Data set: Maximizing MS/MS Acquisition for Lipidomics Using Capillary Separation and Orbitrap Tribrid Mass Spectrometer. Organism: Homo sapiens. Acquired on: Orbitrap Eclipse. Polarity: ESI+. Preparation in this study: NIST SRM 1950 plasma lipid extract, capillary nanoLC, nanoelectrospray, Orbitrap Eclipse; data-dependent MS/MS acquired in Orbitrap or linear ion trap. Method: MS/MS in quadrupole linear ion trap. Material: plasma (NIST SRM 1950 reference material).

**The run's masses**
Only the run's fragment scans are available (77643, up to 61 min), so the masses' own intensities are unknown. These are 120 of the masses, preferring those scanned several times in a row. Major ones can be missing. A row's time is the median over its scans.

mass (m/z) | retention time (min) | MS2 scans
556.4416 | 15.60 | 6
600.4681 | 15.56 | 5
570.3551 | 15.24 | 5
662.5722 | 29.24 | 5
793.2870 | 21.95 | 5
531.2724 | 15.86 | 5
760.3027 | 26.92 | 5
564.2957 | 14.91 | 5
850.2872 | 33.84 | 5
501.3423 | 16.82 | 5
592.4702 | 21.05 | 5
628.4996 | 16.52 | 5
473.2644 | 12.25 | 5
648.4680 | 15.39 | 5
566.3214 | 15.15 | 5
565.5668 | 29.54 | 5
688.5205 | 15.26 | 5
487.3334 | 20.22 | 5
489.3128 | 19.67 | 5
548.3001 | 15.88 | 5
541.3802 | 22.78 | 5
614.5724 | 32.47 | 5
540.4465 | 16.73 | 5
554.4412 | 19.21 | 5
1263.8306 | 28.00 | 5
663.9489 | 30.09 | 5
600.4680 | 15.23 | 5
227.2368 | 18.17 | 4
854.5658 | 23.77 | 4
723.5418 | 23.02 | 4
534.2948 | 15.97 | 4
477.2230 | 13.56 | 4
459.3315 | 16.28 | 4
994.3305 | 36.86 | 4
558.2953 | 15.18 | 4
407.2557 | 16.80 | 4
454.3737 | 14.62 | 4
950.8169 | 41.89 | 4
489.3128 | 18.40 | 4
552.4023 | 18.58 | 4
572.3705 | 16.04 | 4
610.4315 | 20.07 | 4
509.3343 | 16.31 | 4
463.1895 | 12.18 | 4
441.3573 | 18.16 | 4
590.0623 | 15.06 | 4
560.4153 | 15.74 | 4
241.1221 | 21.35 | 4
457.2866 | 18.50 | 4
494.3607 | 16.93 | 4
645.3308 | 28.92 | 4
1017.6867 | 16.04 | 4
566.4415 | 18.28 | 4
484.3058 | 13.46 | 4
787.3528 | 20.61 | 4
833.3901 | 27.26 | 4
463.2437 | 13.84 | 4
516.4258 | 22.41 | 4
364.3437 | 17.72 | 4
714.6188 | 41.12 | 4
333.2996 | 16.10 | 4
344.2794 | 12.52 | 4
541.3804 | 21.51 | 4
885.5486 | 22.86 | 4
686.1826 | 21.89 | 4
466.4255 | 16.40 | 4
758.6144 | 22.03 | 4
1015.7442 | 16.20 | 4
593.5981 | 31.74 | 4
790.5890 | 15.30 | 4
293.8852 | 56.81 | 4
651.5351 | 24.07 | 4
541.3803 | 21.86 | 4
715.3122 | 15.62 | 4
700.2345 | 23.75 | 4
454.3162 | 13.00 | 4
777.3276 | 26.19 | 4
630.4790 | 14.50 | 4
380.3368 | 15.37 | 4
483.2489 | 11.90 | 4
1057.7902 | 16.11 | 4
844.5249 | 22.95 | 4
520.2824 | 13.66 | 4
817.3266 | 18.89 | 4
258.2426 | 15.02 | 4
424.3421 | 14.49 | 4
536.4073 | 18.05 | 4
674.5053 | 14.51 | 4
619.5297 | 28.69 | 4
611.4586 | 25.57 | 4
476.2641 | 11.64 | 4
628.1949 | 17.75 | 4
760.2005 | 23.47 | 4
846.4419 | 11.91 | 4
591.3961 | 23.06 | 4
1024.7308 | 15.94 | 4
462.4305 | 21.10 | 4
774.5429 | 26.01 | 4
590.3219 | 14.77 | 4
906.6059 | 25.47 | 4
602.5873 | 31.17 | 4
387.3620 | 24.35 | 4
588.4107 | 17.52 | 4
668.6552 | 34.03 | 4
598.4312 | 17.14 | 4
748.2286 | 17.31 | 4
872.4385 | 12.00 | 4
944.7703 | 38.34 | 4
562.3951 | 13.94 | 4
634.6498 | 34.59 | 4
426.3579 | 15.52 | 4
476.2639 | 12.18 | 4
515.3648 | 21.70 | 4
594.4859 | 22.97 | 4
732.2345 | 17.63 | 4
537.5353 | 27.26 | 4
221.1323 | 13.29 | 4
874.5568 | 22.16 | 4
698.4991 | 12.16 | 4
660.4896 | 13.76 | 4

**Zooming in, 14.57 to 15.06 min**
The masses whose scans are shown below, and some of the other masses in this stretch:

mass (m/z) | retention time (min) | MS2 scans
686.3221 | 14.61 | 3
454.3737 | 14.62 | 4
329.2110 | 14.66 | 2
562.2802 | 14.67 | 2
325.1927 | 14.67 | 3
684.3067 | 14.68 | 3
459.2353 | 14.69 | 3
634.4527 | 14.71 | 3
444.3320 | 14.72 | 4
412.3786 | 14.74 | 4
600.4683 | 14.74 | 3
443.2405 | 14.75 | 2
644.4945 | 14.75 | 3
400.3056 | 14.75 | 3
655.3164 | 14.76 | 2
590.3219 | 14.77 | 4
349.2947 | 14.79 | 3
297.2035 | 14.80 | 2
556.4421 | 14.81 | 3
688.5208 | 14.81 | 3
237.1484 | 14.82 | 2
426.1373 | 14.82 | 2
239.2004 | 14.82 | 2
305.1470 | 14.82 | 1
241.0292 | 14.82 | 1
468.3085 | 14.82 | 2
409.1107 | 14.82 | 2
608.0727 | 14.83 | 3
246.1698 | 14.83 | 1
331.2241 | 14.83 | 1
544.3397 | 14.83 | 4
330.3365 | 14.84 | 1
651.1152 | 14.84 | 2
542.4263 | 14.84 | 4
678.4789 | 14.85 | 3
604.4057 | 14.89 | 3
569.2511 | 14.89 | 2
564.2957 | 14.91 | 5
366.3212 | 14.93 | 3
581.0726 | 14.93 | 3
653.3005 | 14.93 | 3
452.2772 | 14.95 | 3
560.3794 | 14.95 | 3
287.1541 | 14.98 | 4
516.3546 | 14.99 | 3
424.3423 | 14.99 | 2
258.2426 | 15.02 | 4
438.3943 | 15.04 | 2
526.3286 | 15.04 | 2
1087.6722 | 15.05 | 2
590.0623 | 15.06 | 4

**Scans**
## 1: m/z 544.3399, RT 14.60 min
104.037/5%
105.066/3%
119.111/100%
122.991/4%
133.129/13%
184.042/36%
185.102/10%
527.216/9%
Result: Ion formula probably C28H51NO7P+. A better scan would help confirm this. Much of the strong signal is not assigned to this ion.

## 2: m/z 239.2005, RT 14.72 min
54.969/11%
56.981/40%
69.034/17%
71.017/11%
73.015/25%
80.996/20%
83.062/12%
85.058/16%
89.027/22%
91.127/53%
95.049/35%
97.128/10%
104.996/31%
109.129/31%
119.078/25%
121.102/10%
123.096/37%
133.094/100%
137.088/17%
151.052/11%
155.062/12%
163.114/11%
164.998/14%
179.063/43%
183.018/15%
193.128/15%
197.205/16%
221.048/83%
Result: Ion formula probably C15H27O2+. Much of the strong signal is not assigned to this ion.

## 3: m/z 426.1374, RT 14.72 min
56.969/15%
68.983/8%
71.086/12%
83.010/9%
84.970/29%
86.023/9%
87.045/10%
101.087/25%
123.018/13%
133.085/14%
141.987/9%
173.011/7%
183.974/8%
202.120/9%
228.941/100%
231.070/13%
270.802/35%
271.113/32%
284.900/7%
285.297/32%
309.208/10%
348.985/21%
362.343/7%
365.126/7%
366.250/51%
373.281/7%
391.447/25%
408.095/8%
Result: Unassigned.

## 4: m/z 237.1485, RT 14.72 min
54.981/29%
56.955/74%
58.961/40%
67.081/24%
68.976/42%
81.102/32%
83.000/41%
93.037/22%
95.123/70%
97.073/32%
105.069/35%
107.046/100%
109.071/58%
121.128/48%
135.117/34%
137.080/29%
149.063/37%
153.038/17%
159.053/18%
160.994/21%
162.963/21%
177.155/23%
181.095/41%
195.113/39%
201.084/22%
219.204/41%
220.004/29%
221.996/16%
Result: Ion formula probably C14H21O3+. Much of the strong signal is not assigned to this ion.

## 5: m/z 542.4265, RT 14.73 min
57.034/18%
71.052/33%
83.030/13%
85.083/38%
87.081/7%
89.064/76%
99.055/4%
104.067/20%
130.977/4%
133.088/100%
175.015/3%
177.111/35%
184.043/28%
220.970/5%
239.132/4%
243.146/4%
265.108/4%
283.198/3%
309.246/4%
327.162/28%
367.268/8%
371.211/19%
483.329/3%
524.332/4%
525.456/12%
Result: Ion formula probably C27H60NO9+. Much of the strong signal is not assigned to this ion.

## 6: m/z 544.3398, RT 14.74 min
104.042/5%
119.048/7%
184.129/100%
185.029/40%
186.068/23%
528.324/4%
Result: Ion formula C28H51NO7P+; adduct and structure open. A better scan would help confirm this. Much of the strong signal is not assigned to this ion.

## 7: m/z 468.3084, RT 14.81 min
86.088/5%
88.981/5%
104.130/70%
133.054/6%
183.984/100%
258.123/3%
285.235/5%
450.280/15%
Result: Ion formula probably C22H47NO7P+. A better scan would help confirm this. Much of the strong signal is not assigned to this ion.

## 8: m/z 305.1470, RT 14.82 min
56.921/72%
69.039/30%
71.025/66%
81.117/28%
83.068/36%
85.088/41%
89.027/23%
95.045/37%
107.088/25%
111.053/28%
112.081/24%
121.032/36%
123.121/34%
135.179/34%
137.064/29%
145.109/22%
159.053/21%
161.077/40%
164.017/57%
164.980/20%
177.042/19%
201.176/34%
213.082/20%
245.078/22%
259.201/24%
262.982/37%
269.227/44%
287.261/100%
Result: Ion formula probably C14H22N2NaO4+. Another ion of the same compound would help confirm this. Much of the strong signal is not assigned to this ion.

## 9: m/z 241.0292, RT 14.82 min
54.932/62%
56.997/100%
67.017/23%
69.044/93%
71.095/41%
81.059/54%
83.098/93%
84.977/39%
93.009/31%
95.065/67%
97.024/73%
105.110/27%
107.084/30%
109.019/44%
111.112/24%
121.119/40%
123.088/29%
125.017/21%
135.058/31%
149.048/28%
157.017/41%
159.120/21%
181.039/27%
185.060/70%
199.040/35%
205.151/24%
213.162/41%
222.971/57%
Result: Unassigned.

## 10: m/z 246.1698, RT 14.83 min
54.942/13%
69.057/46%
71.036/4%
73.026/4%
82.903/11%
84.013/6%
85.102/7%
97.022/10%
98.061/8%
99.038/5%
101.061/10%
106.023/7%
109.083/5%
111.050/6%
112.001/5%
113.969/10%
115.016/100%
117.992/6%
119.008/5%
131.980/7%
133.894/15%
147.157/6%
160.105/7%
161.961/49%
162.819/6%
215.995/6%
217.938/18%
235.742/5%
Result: Ion formula probably C12H24NO4+. Much of the strong signal is not assigned to this ion.

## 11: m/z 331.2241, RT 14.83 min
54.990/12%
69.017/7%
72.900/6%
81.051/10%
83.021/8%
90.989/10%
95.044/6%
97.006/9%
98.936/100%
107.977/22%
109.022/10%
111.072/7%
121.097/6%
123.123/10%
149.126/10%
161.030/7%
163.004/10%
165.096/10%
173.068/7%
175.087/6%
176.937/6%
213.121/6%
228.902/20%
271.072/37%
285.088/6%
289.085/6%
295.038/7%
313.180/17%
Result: Unknown.

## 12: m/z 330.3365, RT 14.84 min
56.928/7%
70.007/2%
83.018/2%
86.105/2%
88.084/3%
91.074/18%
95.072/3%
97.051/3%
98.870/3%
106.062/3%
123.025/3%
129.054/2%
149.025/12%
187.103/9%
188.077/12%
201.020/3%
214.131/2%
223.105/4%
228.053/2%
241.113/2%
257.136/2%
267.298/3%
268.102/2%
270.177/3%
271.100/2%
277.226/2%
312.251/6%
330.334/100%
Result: Ion formula probably C20H44NO2+.

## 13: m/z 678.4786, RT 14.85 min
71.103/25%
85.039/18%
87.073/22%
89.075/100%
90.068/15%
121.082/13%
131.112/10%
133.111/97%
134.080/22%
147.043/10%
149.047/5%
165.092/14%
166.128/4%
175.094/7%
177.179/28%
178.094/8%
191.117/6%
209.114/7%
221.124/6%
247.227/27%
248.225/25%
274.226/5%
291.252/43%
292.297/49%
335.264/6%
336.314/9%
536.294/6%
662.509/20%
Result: Ion formula C35H68NO11+; adduct and structure open. A better scan would help confirm this.

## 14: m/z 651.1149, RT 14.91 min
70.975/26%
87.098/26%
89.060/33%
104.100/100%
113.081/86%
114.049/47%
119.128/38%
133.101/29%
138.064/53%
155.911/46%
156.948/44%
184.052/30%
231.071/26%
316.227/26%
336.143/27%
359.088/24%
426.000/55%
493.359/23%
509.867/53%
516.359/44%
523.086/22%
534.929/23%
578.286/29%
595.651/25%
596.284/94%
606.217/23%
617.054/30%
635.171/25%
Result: Not annotated.

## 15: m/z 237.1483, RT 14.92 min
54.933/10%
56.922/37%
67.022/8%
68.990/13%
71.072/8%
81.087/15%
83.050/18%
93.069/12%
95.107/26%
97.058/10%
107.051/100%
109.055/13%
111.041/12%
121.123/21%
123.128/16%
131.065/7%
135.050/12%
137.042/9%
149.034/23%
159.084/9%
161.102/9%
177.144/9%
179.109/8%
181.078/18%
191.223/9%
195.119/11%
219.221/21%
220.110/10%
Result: Ion formula C14H21O3+; adduct and structure open. A better scan would help confirm this. Much of the strong signal is not assigned to this ion.

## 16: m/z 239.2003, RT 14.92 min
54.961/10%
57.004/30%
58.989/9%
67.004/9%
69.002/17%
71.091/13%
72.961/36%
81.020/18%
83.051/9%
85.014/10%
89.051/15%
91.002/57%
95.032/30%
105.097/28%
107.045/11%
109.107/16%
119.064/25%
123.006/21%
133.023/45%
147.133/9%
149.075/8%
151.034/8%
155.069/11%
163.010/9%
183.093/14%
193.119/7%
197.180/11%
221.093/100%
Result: Ion formula probably C15H27O2+. A better scan would help confirm this. Much of the strong signal is not assigned to this ion.

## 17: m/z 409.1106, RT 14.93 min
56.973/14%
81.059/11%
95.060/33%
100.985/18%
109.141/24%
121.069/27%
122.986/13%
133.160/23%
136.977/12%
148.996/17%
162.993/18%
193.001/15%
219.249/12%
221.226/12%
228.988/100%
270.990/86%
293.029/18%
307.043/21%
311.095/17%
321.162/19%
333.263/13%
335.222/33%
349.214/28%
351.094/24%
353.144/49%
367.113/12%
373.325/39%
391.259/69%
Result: Unassigned.

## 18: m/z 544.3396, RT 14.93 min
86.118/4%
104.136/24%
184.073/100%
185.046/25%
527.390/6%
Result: Ion formula C28H51NO7P+; adduct and structure open.
Peak assignments:
- 184.073 = C5H15NO4P+
- 185.046 = C11H7NO2+•

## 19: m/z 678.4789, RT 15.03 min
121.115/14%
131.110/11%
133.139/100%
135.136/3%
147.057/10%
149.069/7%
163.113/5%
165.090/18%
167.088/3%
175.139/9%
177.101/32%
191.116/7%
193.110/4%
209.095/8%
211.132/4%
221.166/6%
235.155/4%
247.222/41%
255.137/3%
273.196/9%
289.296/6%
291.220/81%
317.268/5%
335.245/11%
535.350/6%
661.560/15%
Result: Ion formula C35H68NO11+; adduct and structure open. A better scan would help confirm this. Much of the strong signal is not assigned to this ion.

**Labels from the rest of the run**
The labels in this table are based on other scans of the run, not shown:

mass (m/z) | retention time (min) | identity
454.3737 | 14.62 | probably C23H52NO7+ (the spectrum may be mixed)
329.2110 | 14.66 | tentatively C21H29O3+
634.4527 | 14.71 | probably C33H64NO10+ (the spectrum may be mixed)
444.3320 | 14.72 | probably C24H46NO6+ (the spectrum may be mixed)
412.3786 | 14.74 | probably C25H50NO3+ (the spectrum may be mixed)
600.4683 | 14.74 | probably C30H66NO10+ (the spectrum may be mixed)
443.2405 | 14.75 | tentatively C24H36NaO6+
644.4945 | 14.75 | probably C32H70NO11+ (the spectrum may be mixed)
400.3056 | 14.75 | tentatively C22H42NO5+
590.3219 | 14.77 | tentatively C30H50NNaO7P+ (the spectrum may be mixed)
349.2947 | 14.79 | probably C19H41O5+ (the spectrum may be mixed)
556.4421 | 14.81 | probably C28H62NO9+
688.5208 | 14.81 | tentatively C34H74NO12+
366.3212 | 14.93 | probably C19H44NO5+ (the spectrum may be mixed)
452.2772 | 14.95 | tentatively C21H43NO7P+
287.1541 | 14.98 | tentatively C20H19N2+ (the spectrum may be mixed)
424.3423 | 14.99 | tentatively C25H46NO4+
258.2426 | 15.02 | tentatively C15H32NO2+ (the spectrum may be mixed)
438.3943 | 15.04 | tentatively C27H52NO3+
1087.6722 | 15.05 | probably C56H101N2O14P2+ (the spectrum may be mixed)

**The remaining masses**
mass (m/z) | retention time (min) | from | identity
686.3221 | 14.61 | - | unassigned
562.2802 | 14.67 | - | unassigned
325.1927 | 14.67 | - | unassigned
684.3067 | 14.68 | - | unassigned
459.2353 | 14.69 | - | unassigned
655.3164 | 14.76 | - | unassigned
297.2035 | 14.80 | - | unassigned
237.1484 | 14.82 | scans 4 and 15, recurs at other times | tentatively C14H21O3+ (the spectrum may be mixed) (perhaps background, or a peak's tail)
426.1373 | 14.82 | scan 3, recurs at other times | unassigned (perhaps background, or a peak's tail)
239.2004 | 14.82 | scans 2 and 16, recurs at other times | tentatively C15H27O2+ (the spectrum may be mixed) (perhaps background, or a peak's tail)
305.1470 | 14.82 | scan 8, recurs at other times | tentatively C14H22N2NaO4+ (the spectrum may be mixed) (perhaps background, or a peak's tail)
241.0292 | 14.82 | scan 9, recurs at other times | unassigned (perhaps background, or a peak's tail)
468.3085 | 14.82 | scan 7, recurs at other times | tentatively C22H47NO7P+ (the spectrum may be mixed) (perhaps background, or a peak's tail)
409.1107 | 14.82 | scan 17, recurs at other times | unassigned (perhaps background, or a peak's tail)
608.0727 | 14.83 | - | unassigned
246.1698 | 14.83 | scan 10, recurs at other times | tentatively C12H24NO4+ (the spectrum may be mixed) (perhaps background, or a peak's tail)
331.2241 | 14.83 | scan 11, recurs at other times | unassigned (perhaps background, or a peak's tail)
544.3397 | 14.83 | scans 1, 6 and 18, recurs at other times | tentatively C28H51NO7P+ (the spectrum may be mixed) (perhaps background, or a peak's tail)
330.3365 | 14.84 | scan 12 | tentatively C20H44NO2+
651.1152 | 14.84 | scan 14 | unassigned
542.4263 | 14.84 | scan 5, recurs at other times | tentatively C27H60NO9+ (the spectrum may be mixed) (perhaps background, or a peak's tail)
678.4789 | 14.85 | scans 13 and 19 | probably C35H68NO11+
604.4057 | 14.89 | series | probably a PEG-type polymer or detergent, in a series with steps of C2H4O
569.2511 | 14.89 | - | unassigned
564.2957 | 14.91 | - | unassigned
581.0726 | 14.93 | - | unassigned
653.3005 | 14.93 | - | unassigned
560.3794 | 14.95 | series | probably a PEG-type polymer or detergent, in a series with steps of C2H4O
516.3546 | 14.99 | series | probably a PEG-type polymer or detergent, in a series with steps of C2H4O
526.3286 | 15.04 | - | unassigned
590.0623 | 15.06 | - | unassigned